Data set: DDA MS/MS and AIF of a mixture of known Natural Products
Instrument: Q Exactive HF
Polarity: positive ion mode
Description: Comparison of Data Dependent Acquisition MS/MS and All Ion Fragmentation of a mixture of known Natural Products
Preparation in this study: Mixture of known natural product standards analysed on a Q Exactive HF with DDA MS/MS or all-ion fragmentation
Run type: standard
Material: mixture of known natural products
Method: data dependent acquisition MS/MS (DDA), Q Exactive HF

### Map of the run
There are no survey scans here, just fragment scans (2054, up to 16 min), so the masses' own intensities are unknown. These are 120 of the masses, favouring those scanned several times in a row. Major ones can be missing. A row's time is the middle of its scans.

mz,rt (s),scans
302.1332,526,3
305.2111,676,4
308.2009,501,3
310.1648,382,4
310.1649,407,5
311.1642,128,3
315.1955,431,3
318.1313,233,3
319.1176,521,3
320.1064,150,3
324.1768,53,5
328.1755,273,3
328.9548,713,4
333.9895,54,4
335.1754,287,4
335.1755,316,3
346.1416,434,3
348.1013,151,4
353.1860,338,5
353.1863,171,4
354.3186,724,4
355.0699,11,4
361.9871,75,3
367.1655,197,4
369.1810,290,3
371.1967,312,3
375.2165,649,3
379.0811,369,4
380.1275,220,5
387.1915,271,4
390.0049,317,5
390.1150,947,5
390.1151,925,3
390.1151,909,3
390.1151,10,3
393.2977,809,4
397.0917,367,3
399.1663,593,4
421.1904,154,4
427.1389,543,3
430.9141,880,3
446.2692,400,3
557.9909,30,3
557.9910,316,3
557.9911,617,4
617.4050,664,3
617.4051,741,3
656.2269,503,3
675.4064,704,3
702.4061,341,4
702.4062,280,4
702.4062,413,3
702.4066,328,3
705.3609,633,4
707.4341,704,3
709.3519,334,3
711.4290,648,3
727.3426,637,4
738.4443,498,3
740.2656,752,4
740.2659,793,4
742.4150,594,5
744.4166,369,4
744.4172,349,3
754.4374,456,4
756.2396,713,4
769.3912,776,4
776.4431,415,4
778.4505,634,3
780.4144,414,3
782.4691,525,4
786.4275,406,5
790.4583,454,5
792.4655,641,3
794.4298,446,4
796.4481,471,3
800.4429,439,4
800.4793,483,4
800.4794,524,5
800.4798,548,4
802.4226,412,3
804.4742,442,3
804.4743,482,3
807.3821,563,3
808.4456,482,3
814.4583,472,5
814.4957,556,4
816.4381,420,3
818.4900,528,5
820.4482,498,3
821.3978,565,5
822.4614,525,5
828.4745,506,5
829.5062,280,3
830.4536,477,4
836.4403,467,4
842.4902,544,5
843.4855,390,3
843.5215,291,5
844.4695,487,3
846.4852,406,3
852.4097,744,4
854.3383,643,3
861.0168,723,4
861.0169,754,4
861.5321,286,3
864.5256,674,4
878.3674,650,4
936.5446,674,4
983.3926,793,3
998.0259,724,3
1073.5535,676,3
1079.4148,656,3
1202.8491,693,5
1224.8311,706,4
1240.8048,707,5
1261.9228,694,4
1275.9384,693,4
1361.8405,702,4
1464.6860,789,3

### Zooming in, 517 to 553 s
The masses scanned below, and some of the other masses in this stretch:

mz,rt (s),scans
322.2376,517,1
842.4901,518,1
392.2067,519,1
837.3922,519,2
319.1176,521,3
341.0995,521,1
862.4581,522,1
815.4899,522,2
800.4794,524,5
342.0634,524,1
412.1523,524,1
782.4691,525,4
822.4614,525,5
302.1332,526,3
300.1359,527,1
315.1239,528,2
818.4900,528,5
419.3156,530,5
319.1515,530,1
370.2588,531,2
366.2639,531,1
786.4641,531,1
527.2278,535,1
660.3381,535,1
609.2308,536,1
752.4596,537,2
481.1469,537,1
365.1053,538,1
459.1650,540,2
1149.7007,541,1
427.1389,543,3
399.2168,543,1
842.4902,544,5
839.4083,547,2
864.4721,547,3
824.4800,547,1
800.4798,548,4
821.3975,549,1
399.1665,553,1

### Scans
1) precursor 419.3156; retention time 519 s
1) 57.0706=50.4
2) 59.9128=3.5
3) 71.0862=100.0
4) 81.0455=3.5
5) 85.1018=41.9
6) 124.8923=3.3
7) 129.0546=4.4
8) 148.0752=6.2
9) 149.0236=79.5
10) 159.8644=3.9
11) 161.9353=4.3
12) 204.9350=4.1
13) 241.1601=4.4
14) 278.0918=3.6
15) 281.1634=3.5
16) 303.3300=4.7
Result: C26H43O4+; most likely C26H42O4 as [M+H]+. No structure assigned. (p = 0.96). Class: Benzene and substituted derivatives.
Peak assignments:
  m/z 57.0706 C4H9+
  m/z 71.0862 C5H11+
  m/z 85.1018 C6H13+
  m/z 129.0546 C6H9O3+
  m/z 149.0236 C8H5O3+

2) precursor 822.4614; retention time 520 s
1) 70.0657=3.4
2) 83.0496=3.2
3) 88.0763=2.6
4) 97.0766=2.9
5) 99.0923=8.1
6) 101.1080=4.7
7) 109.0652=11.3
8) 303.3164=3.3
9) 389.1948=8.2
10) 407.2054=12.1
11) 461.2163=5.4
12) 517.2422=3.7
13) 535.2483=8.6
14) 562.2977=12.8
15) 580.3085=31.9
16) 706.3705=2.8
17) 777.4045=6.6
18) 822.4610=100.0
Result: C41H69NNaO14+; most likely C41H69NO14 as [M+Na]+. No structure assigned. (p = 0.97).
Possible structures for C41H69NO14 [M+Na]+ (probability):
  Leucomycin A13, CCCCCC(=O)OC1C(C)OC(OC2C(C)OC(OC3C(CC=O)CC(C)C(O)C=CC=CCC(C)OC(=O)CC(O)C3OC)C(O)C2N(C)C)CC1(C)O (0.43)
  COC1C(O)CC(=O)OC(C)CC=CC=CC(O)C(C)CC(CC=O)C1OC1OC(C)C(OC2CC(C)(O)C(OC(=O)CCC(C)C)C(C)O2)C(N(C)C)C1O (0.07)
  CCCCCC(=O)OC1(C)CC(OC2C(C)OC(OC3C(CC=O)CC(C)C(O)C=CC=CCC(C)OC(=O)CC(O)C3OC)C(O)C2N(C)C)OC(C)C1O (0.05)
  none of these (0.45)
Peak assignments:
  m/z 70.0657 C4H8N+
  m/z 83.0496 C5H7O+
  m/z 88.0763 C4H10NO+
  m/z 109.0652 C7H9O+
  m/z 389.1948 C20H30NaO6+
  m/z 407.2054 C20H32NaO7+
  m/z 517.2422 C26H38NaO9+
  m/z 562.2977 C28H45NNaO9+
  m/z 580.3085 C28H47NNaO10+
  m/z 777.4045 C39H62NaO14+
  m/z 822.4610 C41H69NNaO14+ (precursor)

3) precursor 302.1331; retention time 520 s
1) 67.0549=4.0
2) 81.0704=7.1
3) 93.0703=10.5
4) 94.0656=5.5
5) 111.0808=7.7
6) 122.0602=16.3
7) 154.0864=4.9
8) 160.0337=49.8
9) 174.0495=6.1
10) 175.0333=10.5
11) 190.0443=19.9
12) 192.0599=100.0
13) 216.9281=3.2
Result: Small ions: 122.0602 C7H8NO+, 111.0808 C7H11O+, 94.0656 C6H8N+, 93.0703 C7H9+, 81.0704 C6H9+.

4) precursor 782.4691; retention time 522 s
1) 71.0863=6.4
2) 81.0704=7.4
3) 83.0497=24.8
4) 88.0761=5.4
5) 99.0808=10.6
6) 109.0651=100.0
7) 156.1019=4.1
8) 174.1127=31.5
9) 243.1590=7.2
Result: Elutes with scan 2, and together they fit one molecule, C41H69NO14, as [M+Na]+ there and [M+H-H2O]+ here. So this ion is probably C41H68NO13+.
Peak assignments:
  m/z 71.0863 C5H11+
  m/z 81.0704 C6H9+
  m/z 83.0497 C5H7O+
  m/z 88.0761 C4H10NO+
  m/z 99.0808 C6H11O+
  m/z 109.0651 C7H9O+
  m/z 156.1019 C8H14NO2+
  m/z 174.1127 C8H16NO3+
  m/z 243.1590 C13H23O4+

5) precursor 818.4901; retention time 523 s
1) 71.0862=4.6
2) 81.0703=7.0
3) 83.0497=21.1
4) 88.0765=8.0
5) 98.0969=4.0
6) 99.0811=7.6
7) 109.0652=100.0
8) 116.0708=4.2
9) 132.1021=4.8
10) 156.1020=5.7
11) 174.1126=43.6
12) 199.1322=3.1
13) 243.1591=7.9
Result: Ion formula C41H72NO15+; adduct and structure open. (p = 0.99).
Peak assignments:
  m/z 71.0862 C5H11+
  m/z 81.0703 C6H9+
  m/z 83.0497 C5H7O+
  m/z 88.0765 C4H10NO+
  m/z 99.0811 C6H11O+
  m/z 109.0652 C7H9O+
  m/z 116.0708 C5H10NO2+
  m/z 132.1021 C6H14NO2+
  m/z 156.1020 C8H14NO2+
  m/z 174.1126 C8H16NO3+
  m/z 243.1591 C13H23O4+

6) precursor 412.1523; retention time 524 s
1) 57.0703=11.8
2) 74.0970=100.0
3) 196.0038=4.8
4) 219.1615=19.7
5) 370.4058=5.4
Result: Small ions: 74.0970 C4H12N+, 57.0703 C4H9+.

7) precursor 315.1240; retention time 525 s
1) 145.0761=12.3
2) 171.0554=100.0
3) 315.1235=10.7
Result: C19H15N4O+; most likely C19H14N4O as [M+H]+. No structure assigned. (p = 0.89).
Possible structures for C19H14N4O [M+H]+ (probability):
  1,3-di(quinolin-6-yl)urea, O=C(Nc1ccc2ncccc2c1)Nc1ccc2ncccc2c1 (0.27)
  1,3-di(quinolin-8-yl)urea, O=C(Nc1cccc2cccnc12)Nc1cccc2cccnc12 (0.07)
  1,3-di(isoquinolin-5-yl)urea, O=C(Nc1cccc2cnccc12)Nc1cccc2cnccc12 (0.04)
  1,3-di(quinolin-5-yl)urea, O=C(Nc1cccc2ncccc12)Nc1cccc2ncccc12 (0.03)
  none of these (0.59)
Peak assignments:
  m/z 145.0761 C9H9N2+
  m/z 171.0554 C10H7N2O+
  m/z 315.1235 C19H15N4O+ (precursor)

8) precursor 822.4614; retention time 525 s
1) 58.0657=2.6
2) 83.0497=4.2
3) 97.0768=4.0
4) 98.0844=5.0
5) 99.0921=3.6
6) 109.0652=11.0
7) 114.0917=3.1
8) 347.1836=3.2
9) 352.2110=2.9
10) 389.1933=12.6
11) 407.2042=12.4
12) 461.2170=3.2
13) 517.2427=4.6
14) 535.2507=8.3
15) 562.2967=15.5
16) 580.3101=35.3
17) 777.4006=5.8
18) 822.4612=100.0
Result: C41H69NNaO14+; most likely C41H69NO14 as [M+Na]+. No structure assigned. (p = 0.99).
Possible structures for C41H69NO14 [M+Na]+ (probability):
  Leucomycin A13, CCCCCC(=O)OC1C(C)OC(OC2C(C)OC(OC3C(CC=O)CC(C)C(O)C=CC=CCC(C)OC(=O)CC(O)C3OC)C(O)C2N(C)C)CC1(C)O (0.43)
  COC1C(O)CC(=O)OC(C)CC=CC=CC(O)C(C)CC(CC=O)C1OC1OC(C)C(OC2CC(C)(O)C(OC(=O)CCC(C)C)C(C)O2)C(N(C)C)C1O (0.07)
  CCCCCC(=O)OC1(C)CC(OC2C(C)OC(OC3C(CC=O)CC(C)C(O)C=CC=CCC(C)OC(=O)CC(O)C3OC)C(O)C2N(C)C)OC(C)C1O (0.05)
  none of these (0.45)
Peak assignments:
  m/z 58.0657 C3H8N+
  m/z 83.0497 C5H7O+
  m/z 109.0652 C7H9O+
  m/z 114.0917 C6H12NO+
  m/z 347.1836 C18H28NaO5+
  m/z 389.1933 C20H30NaO6+
  m/z 407.2042 C20H32NaO7+
  m/z 461.2170 C25H33O8+
  m/z 517.2427 C26H38NaO9+
  m/z 535.2507 C26H40NaO10+
  m/z 580.3101 C28H47NNaO10+
  m/z 822.4612 C41H69NNaO14+ (precursor)

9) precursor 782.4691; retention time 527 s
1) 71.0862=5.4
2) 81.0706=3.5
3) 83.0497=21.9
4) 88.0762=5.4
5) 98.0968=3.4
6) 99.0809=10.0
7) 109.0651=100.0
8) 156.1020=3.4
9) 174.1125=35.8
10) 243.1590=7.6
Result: Elutes with scan 2, and together they fit one molecule, C41H69NO14, as [M+Na]+ there and [M+H-H2O]+ here. That would make the ion C41H68NO13+.
Peak assignments:
  m/z 71.0862 C5H11+
  m/z 83.0497 C5H7O+
  m/z 88.0762 C4H10NO+
  m/z 99.0809 C6H11O+
  m/z 109.0651 C7H9O+
  m/z 174.1125 C8H16NO3+
  m/z 243.1590 C13H23O4+

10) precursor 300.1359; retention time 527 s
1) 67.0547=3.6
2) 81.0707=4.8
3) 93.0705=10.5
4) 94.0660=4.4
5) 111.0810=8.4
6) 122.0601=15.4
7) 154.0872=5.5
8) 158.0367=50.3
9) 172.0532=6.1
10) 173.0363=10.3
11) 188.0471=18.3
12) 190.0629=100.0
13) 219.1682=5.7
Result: Tentative formulas, best first: C14H23NO4P+, score 0.72. Top candidate: [M+H]+ of C14H22NO4P. If C14H23NO4P+: fragment formulas: 190.0629 C7H13NO3P+, 188.0471 C7H11NO3P+, 173.0363 C7H10O3P+, 122.0601 C7H8NO+, 111.0810 C7H11O+, 94.0660 C6H8N+, 93.0705 C7H9+, 81.0707 C6H9+.

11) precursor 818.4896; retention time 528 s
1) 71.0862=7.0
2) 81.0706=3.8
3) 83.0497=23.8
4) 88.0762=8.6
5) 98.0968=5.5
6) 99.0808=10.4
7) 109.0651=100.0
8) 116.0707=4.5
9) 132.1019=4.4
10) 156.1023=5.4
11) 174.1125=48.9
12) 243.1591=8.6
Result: Ion formula C41H72NO15+; adduct and structure open. (p = 0.99).
Peak assignments:
  m/z 71.0862 C5H11+
  m/z 83.0497 C5H7O+
  m/z 88.0762 C4H10NO+
  m/z 98.0968 C6H12N+
  m/z 99.0808 C6H11O+
  m/z 109.0651 C7H9O+
  m/z 116.0707 C5H10NO2+
  m/z 132.1019 C6H14NO2+
  m/z 156.1023 C8H14NO2+
  m/z 174.1125 C8H16NO3+
  m/z 243.1591 C13H23O4+

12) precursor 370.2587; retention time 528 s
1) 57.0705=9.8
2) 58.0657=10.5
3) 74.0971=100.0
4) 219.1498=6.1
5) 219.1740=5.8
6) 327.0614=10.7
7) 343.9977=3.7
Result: Best ion formula, uncertain: C20H36NO5+. (p = 0.86).
Peak assignments:
  m/z 57.0705 C4H9+
  m/z 58.0657 C3H8N+
  m/z 74.0971 C4H12N+
  m/z 219.1740 C15H23O+

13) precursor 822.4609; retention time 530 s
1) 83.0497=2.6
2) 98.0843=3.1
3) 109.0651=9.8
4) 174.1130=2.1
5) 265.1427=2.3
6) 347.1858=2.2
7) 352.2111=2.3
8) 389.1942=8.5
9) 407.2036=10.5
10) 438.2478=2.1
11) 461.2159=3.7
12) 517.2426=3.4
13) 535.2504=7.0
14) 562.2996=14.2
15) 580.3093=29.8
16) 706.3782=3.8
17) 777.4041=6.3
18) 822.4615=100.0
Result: C41H69NNaO14+; most likely C41H69NO14 as [M+Na]+. No structure assigned. (p = 0.99).
Possible structures for C41H69NO14 [M+Na]+ (probability):
  Leucomycin A13, CCCCCC(=O)OC1C(C)OC(OC2C(C)OC(OC3C(CC=O)CC(C)C(O)C=CC=CCC(C)OC(=O)CC(O)C3OC)C(O)C2N(C)C)CC1(C)O (0.43)
  COC1C(O)CC(=O)OC(C)CC=CC=CC(O)C(C)CC(CC=O)C1OC1OC(C)C(OC2CC(C)(O)C(OC(=O)CCC(C)C)C(C)O2)C(N(C)C)C1O (0.07)
  CCCCCC(=O)OC1(C)CC(OC2C(C)OC(OC3C(CC=O)CC(C)C(O)C=CC=CCC(C)OC(=O)CC(O)C3OC)C(O)C2N(C)C)OC(C)C1O (0.05)
  none of these (0.45)
Peak assignments:
  m/z 83.0497 C5H7O+
  m/z 109.0651 C7H9O+
  m/z 174.1130 C8H16NO3+
  m/z 347.1858 C20H27O5+
  m/z 389.1942 C20H30NaO6+
  m/z 407.2036 C20H32NaO7+
  m/z 438.2478 C21H37NNaO7+
  m/z 461.2159 C23H34NaO8+
  m/z 517.2426 C26H38NaO9+
  m/z 535.2504 C26H40NaO10+
  m/z 562.2996 C28H45NNaO9+
  m/z 580.3093 C28H47NNaO10+
  m/z 706.3782 C35H57NNaO12+
  m/z 777.4041 C39H62NaO14+
  m/z 822.4615 C41H69NNaO14+ (precursor)

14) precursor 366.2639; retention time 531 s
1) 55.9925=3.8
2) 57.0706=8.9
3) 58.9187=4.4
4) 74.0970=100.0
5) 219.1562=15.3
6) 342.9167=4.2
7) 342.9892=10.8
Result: Best ion formula, uncertain: C21H36NO4+. (p = 0.83).
Peak assignments:
  m/z 57.0706 C4H9+
  m/z 74.0970 C4H12N+

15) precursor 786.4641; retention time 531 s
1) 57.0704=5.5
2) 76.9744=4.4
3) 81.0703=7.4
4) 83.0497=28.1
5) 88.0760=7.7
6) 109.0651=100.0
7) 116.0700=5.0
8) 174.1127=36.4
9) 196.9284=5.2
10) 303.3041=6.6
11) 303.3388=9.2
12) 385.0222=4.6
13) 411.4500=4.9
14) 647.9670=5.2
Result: Tentative: Turimycin H-5 (C40H67NO14, [M+H]+), COC1C(O)CC(=O)OC(C)CC=CC=CC(O)C(C)CC(CC=O)C1OC1OC(C)C(OC2CC(C)(O)C(OC(=O)CC(C)C)C(C)O2)C(N(C)C)C1O, or a close isomer.
Peak assignments:
  m/z 57.0704 C4H9+
  m/z 81.0703 C6H9+
  m/z 83.0497 C5H7O+
  m/z 88.0760 C4H10NO+
  m/z 109.0651 C7H9O+
  m/z 116.0700 C5H10NO2+
  m/z 174.1127 C8H16NO3+

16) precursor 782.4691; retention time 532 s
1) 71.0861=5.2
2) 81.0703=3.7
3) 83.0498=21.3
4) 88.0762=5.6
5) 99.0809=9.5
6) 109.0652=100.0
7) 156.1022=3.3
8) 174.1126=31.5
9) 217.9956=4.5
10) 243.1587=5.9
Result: This mass peaks at the same time as that of scan 2, and the two masses fit one molecule, C41H69NO14, as [M+Na]+ there and [M+H-H2O]+ here. So this ion is probably C41H68NO13+.
Peak assignments:
  m/z 71.0861 C5H11+
  m/z 83.0498 C5H7O+
  m/z 88.0762 C4H10NO+
  m/z 99.0809 C6H11O+
  m/z 109.0652 C7H9O+
  m/z 174.1126 C8H16NO3+
  m/z 243.1587 C13H23O4+

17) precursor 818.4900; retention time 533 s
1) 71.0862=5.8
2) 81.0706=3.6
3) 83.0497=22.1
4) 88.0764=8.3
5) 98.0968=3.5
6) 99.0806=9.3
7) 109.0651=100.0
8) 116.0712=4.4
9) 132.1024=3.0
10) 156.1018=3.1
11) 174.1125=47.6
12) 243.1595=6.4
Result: Ion formula C41H72NO15+; adduct and structure open. (p = 0.98).
Peak assignments:
  m/z 71.0862 C5H11+
  m/z 83.0497 C5H7O+
  m/z 88.0764 C4H10NO+
  m/z 99.0806 C6H11O+
  m/z 109.0651 C7H9O+
  m/z 116.0712 C5H10NO2+
  m/z 174.1125 C8H16NO3+
  m/z 243.1595 C13H23O4+

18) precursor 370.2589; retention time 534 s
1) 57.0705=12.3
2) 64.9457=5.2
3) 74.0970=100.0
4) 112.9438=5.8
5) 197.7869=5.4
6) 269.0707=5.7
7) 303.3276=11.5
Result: Ion formula C20H36NO5+; adduct and structure open. (p = 0.98).
Peak assignments:
  m/z 57.0705 C4H9+
  m/z 74.0970 C4H12N+

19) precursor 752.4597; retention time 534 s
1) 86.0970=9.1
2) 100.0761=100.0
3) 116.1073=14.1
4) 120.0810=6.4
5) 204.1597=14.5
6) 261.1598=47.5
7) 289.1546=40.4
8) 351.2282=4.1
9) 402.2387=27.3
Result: Tentatively CC(C)CC(NC(=O)C(Cc1ccccc1)NC(=O)C(CC(C)(C)C)NC(=O)C(CCc1ccccc1)NC(=O)CN1CCOCC1)C(=O)C(C)(O)CO or a related isomer (C41H61N5O8, [M+H]+). (p = 0.52).
Peak assignments:
  m/z 86.0970 C5H12N+
  m/z 100.0761 C5H10NO+
  m/z 116.1073 C6H14NO+
  m/z 120.0810 C8H10N+
  m/z 204.1597 C10H22NO3+
  m/z 261.1598 C15H21N2O2+
  m/z 289.1546 C16H21N2O3+
  m/z 351.2282 C19H31N2O4+
  m/z 402.2387 C22H32N3O4+

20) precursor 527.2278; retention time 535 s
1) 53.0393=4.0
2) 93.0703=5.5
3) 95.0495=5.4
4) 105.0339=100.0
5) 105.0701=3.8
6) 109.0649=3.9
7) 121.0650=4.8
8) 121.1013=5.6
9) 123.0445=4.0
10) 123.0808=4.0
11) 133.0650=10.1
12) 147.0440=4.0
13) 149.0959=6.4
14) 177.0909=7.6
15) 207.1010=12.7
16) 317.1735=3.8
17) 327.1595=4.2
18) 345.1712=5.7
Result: Ion formula C29H35O9+; adduct and structure open. (p = 1.00). Class: Prenol lipids.
Peak assignments:
  m/z 53.0393 C4H5+
  m/z 93.0703 C7H9+
  m/z 95.0495 C6H7O+
  m/z 105.0339 C7H5O+
  m/z 121.0650 C8H9O+
  m/z 121.1013 C9H13+
  m/z 133.0650 C9H9O+
  m/z 149.0959 C10H13O+
  m/z 177.0909 C11H13O2+
  m/z 207.1010 C12H15O3+
  m/z 327.1595 C20H23O4+

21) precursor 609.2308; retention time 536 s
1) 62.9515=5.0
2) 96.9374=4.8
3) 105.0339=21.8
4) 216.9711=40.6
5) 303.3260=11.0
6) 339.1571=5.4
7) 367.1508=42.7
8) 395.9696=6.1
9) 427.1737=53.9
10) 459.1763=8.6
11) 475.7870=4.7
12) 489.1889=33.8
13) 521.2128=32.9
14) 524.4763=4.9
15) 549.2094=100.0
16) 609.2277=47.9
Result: [M+Na]+ of C31H38O11; best candidate, uncertain: Baccatin III, CC(=O)OC1C(=O)C2(C)C(O)CC3OCC3(OC(C)=O)C2C(OC(=O)c2ccccc2)C2(O)CC(O)C(C)=C1C2(C)C. (p = 0.60).
Possible structures for C31H38O11 [M+Na]+ (probability):
  Baccatin III, CC(=O)OC1C(=O)C2(C)C(O)CC3OCC3(OC(C)=O)C2C(OC(=O)c2ccccc2)C2(O)CC(O)C(C)=C1C2(C)C (0.60)
  CC(=O)OC1CC2(O)C(OC(=O)c3ccccc3)C3C4(OC(C)=O)COC4CC(O)C3(C)C(=O)C(O)C(=C1C)C2(C)C (0.12)
  CC(=O)OC12COC1CC(O)C1(C)C(=O)C(O)C3=C(C)C(O)CC(OC(C)=O)(C(OC(=O)c4ccccc4)C21)C3(C)C (0.07)
  none of these (0.21)
Peak assignments:
  m/z 105.0339 C7H5O+
  m/z 339.1571 C19H24NaO4+
  m/z 427.1737 C22H28NaO7+
  m/z 489.1889 C27H30NaO7+
  m/z 549.2094 C29H34NaO9+
  m/z 609.2277 C31H38NaO11+ (precursor)

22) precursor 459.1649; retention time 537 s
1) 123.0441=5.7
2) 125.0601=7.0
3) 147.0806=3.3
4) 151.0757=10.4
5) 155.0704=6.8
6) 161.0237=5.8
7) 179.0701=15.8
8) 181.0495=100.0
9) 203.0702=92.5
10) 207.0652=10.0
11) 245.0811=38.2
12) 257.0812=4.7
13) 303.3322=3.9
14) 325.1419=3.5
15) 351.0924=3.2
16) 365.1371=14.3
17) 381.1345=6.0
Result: Best ion formula, uncertain: C24H27O9+. (p = 0.86).
Peak assignments:
  m/z 123.0441 C7H7O2+
  m/z 125.0601 C7H9O2+
  m/z 151.0757 C9H11O2+
  m/z 155.0704 C8H11O3+
  m/z 161.0237 C9H5O3+
  m/z 179.0701 C10H11O3+
  m/z 181.0495 C9H9O4+
  m/z 203.0702 C12H11O3+
  m/z 207.0652 C11H11O4+
  m/z 245.0811 C14H13O4+
  m/z 257.0812 C15H13O4+
  m/z 381.1345 C22H21O6+

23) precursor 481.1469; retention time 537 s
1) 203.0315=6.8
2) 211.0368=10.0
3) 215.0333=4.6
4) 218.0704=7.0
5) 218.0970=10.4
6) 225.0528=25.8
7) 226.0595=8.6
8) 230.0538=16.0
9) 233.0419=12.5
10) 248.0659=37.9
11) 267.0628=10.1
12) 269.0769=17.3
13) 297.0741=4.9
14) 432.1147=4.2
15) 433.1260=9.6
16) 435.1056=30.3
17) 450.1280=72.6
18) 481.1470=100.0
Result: C24H26NaO9+; most likely C24H26O9 as [M+Na]+. No structure assigned. (p = 0.94).
Peak assignments:
  m/z 203.0315 C9H8NaO4+
  m/z 211.0368 C11H8NaO3+
  m/z 215.0333 C12H7O4+
  m/z 225.0528 C12H10NaO3+
  m/z 226.0595 C12H11NaO3+•
  m/z 233.0419 C10H10NaO5+
  m/z 248.0659 C11H13NaO5+•
  m/z 267.0628 C14H12NaO4+
  m/z 297.0741 C15H14NaO5+
  m/z 433.1260 C23H22NaO7+
  m/z 435.1056 C22H20NaO8+
  m/z 450.1280 C23H23NaO8+•
  m/z 481.1470 C24H26NaO9+ (precursor)

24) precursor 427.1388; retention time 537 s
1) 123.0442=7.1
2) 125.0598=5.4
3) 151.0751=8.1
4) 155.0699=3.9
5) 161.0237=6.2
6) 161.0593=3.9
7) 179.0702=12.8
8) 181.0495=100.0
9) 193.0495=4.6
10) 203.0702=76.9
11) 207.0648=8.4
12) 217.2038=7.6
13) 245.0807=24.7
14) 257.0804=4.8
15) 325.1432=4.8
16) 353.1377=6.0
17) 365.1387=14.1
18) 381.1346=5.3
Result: C23H23O8+; most likely C23H22O8 as [M+H]+. No structure assigned. (p = 0.98).
Possible structures for C23H22O8 [M+H]+ (probability):
  COc1cc2c(cc1OC)C1(O)C(=O)c3ccc4c(c3OC1C(O)O2)C=CC(C)(C)O4 (0.17)
  COc1cc2c(cc1OC)C(=O)C(Oc1c(C(=O)O)ccc3c1C=CC(C)(C)O3)CO2 (0.08)
  C=C(C)C1Cc2c(ccc3c2OC2C(O)Oc4cc(OC)c(OC)cc4C2(O)C3=O)O1 (0.07)
  none of these (0.68)
Peak assignments:
  m/z 123.0442 C7H7O2+
  m/z 125.0598 C7H9O2+
  m/z 151.0751 C9H11O2+
  m/z 161.0237 C9H5O3+
  m/z 179.0702 C10H11O3+
  m/z 181.0495 C9H9O4+
  m/z 193.0495 C10H9O4+
  m/z 203.0702 C12H11O3+
  m/z 207.0648 C11H11O4+
  m/z 245.0807 C14H13O4+
  m/z 257.0804 C15H13O4+
  m/z 325.1432 C20H21O4+
  m/z 365.1387 C22H21O5+
  m/z 381.1346 C22H21O6+

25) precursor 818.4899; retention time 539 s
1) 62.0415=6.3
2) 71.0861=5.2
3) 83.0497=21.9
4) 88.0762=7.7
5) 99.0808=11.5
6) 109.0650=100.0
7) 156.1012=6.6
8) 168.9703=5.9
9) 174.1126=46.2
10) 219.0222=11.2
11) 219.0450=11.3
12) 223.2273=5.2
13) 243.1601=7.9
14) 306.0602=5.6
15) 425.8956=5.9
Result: Ion formula C41H72NO15+; adduct and structure open. (p = 0.99).
Peak assignments:
  m/z 71.0861 C5H11+
  m/z 83.0497 C5H7O+
  m/z 88.0762 C4H10NO+
  m/z 99.0808 C6H11O+
  m/z 109.0650 C7H9O+
  m/z 156.1012 C8H14NO2+
  m/z 174.1126 C8H16NO3+
  m/z 243.1601 C13H23O4+

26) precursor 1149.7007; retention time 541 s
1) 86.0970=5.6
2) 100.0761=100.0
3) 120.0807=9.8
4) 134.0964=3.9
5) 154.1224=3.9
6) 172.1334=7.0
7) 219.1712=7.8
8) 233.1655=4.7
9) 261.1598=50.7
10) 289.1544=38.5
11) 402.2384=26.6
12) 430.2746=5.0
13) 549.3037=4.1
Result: Small ions: 172.1334 C9H18NO2+, 120.0807 C8H10N+, 100.0761 C5H10NO+, 86.0970 C5H12N+.

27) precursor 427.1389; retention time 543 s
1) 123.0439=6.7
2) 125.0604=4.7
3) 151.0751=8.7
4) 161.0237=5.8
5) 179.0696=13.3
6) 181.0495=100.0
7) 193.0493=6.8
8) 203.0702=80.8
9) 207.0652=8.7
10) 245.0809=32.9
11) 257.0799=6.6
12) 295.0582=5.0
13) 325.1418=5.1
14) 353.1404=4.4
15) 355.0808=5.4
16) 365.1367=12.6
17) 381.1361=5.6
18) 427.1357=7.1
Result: C23H23O8+; most likely C23H22O8 as [M+H]+. No structure assigned. (p = 0.99).
Possible structures for C23H22O8 [M+H]+ (probability):
  COc1cc2c(cc1OC)C1(O)C(=O)c3ccc4c(c3OC1C(O)O2)C=CC(C)(C)O4 (0.18)
  COc1cc2c(cc1OC)C(=O)C(Oc1c(C(=O)O)ccc3c1C=CC(C)(C)O3)CO2 (0.08)
  C=C(C)C1Cc2c(ccc3c2OC2C(O)Oc4cc(OC)c(OC)cc4C2(O)C3=O)O1 (0.07)
  none of these (0.67)
Peak assignments:
  m/z 123.0439 C7H7O2+
  m/z 125.0604 C7H9O2+
  m/z 151.0751 C9H11O2+
  m/z 161.0237 C9H5O3+
  m/z 179.0696 C10H11O3+
  m/z 181.0495 C9H9O4+
  m/z 193.0493 C10H9O4+
  m/z 203.0702 C12H11O3+
  m/z 207.0652 C11H11O4+
  m/z 245.0809 C14H13O4+
  m/z 355.0808 C19H15O7+
  m/z 427.1357 C23H23O8+ (precursor)

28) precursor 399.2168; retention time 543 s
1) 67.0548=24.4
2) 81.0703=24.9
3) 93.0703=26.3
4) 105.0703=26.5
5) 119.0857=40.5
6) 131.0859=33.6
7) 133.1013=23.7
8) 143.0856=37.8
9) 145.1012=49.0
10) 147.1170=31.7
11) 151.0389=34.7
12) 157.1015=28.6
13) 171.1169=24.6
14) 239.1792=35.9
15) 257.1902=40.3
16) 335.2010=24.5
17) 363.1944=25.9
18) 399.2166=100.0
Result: Tentatively Resibufagin, CC12CCC3C(CCC4CC(O)CCC43C=O)C13OC3CC2c1ccc(=O)oc1 or a related isomer (C24H30O5, [M+H]+). (p = 0.50). Class: Steroids and steroid derivatives.
Possible structures for C24H30O5 [M+H]+ (probability):
  Resibufagin, CC12CCC3C(CCC4CC(O)CCC43C=O)C13OC3CC2c1ccc(=O)oc1 (0.23)
  CC12CCC(=O)CC1CCC1C2CC(O)C2(C)C(c3ccc(=O)oc3)CC3OC312 (0.06)
  CC12CCC3C(CCC4(O)CC(O)CCC34C=O)C1=CCC2c1ccc(=O)oc1 (0.04)
  none of these (0.67)
Peak assignments:
  m/z 67.0548 C5H7+
  m/z 81.0703 C6H9+
  m/z 93.0703 C7H9+
  m/z 105.0703 C8H9+
  m/z 119.0857 C9H11+
  m/z 131.0859 C10H11+
  m/z 133.1013 C10H13+
  m/z 143.0856 C11H11+
  m/z 145.1012 C11H13+
  m/z 147.1170 C11H15+
  m/z 151.0389 C8H7O3+
  m/z 157.1015 C12H13+
  m/z 171.1169 C13H15+
  m/z 239.1792 C18H23+
  m/z 257.1902 C18H25O+
  m/z 335.2010 C23H27O2+
  m/z 399.2166 C24H31O5+ (precursor)

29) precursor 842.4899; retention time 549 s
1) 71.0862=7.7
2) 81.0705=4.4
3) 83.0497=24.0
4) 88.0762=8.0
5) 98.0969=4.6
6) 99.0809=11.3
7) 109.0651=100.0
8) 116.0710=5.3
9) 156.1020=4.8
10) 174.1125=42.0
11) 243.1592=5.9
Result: Tentatively CCCCCC(=O)OC1C(C)OC(OC2C(C)OC(OC3C(CC=O)CC(C)C(O)C=CC=CCC(C)OC(=O)CC(OC(C)=O)C3OC)C(O)C2N(C)C)CC1(C)O or a related isomer (C43H71NO15, [M+H]+). (p = 0.53).
Possible structures for C43H71NO15 [M+H]+ (probability):
  CCCCCC(=O)OC1C(C)OC(OC2C(C)OC(OC3C(CC=O)CC(C)C(O)C=CC=CCC(C)OC(=O)CC(OC(C)=O)C3OC)C(O)C2N(C)C)CC1(C)O (0.16)
  COC1C(OC(C)=O)CC(=O)OC(C)CC=CC=CC(O)C(C)CC(CC=O)C1OC1OC(C)C(OC2CC(C)(O)C(OC(=O)CCC(C)C)C(C)O2)C(N(C)C)C1O (0.10)
  CCC(=O)OC1CC(=O)OC(C)CC=CC=CC(O)C(C)CC(CC=O)C(OC2OC(C)C(OC3CC(C)(O)C(OC(=O)CC(C)C)C(C)O3)C(N(C)C)C2O)C1OC (0.03)
  none of these (0.71)
Peak assignments:
  m/z 71.0862 C5H11+
  m/z 81.0705 C6H9+
  m/z 83.0497 C5H7O+
  m/z 88.0762 C4H10NO+
  m/z 98.0969 C6H12N+
  m/z 99.0809 C6H11O+
  m/z 109.0651 C7H9O+
  m/z 116.0710 C5H10NO2+
  m/z 156.1020 C8H14NO2+
  m/z 174.1125 C8H16NO3+
  m/z 243.1592 C13H23O4+

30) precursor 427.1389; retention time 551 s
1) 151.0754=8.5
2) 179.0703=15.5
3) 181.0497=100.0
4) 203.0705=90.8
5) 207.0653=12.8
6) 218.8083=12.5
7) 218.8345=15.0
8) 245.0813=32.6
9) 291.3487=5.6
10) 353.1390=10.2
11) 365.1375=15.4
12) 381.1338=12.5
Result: Ion formula C23H23O8+; adduct and structure open. (p = 1.00).
Peak assignments:
  m/z 151.0754 C9H11O2+
  m/z 179.0703 C10H11O3+
  m/z 181.0497 C9H9O4+
  m/z 203.0705 C12H11O3+
  m/z 207.0653 C11H11O4+
  m/z 245.0813 C14H13O4+
  m/z 353.1390 C21H21O5+
  m/z 381.1338 C22H21O6+

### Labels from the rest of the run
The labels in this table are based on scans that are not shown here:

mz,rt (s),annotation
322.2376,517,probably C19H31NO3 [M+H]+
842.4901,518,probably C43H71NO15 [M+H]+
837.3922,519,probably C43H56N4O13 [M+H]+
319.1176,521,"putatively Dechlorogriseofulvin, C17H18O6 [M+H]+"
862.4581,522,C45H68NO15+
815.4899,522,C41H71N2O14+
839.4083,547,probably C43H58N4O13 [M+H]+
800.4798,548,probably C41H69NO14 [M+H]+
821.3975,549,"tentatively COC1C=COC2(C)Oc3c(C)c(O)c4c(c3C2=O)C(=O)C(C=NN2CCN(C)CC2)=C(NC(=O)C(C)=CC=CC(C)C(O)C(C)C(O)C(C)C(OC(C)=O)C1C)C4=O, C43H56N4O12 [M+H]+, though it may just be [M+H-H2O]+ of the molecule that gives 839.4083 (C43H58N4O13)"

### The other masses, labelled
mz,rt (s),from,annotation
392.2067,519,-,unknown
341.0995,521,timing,probably [M+Na]+ of the molecule that gives 319.1176 (putatively Dechlorogriseofulvin)
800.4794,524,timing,probably [M+H]+ of the molecule that gives 822.4614 (C41H69NO14)
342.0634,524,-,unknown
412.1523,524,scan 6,unknown
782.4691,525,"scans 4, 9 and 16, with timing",probably [M+H-H2O]+ of the molecule that gives 822.4614 (C41H69NO14)
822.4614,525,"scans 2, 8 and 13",probably C41H69NO14 [M+Na]+
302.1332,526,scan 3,unknown
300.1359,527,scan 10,unknown
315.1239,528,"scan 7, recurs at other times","probably C19H14N4O [M+H]+ (perhaps background, or a peak's tail)"
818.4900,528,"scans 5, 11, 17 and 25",C41H72NO15+
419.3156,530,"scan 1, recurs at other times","probably C26H42O4 [M+H]+ (perhaps background, or a peak's tail)"
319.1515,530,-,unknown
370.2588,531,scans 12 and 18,tentatively C20H36NO5+
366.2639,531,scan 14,tentatively C21H36NO4+
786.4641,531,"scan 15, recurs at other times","tentatively Turimycin H-5 or an isomer, C40H67NO14 [M+H]+ (perhaps background, or a peak's tail)"
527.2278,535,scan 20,C29H35O9+
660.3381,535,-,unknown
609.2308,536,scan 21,"tentatively Baccatin III, C31H38O11 [M+Na]+"
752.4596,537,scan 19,"tentatively CC(C)CC(NC(=O)C(Cc1ccccc1)NC(=O)C(CC(C)(C)C)NC(=O)C(CCc1ccccc1)NC(=O)CN1CCOCC1)C(=O)C(C)(O)CO or an isomer, C41H61N5O8 [M+H]+"
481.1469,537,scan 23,probably C24H26O9 [M+Na]+
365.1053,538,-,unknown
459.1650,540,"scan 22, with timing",probably [M+H]+ of the molecule that gives 481.1469 (C24H26O9)
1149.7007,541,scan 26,unknown
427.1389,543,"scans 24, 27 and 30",probably C23H22O8 [M+H]+
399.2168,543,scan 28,"tentatively Resibufagin or an isomer, C24H30O5 [M+H]+"
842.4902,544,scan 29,"tentatively CCCCCC(=O)OC1C(C)OC(OC2C(C)OC(OC3C(CC=O)CC(C)C(O)C=CC=CCC(C)OC(=O)CC(OC(C)=O)C3OC)C(O)C2N(C)C)CC1(C)O or an isomer, C43H71NO15 [M+H]+"
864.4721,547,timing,probably [M+Na]+ of the molecule that gives 842.4902 (C43H71NO15)
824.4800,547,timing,probably [M+H-H2O]+ of the molecule that gives 842.4902 (C43H71NO15)
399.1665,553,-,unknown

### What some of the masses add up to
- At 521 s, 2 masses probably come from one molecule, putatively Dechlorogriseofulvin (C17H18O6): 319.1176 [M+H]+ and 341.0995 [M+Na]+.
- At 525 s, 3 masses probably come from one molecule, C41H69NO14: 822.4614 [M+Na]+, 800.4794 [M+H]+ and 782.4691 [M+H-H2O]+.
- At 537 s, 2 masses probably come from one molecule, C24H26O9: 481.1469 [M+Na]+ and 459.1650 [M+H]+.
- At 544 s, 3 masses probably come from one molecule, tentatively CCCCCC(=O)OC1C(C)OC(OC2C(C)OC(OC3C(CC=O)CC(C)C(O)C=CC=CCC(C)OC(=O)CC(OC(C)=O)C3OC)C(O)C2N(C)C)CC1(C)O or an isomer (C43H71NO15): 842.4902 [M+H]+, 864.4721 [M+Na]+ and 824.4800 [M+H-H2O]+.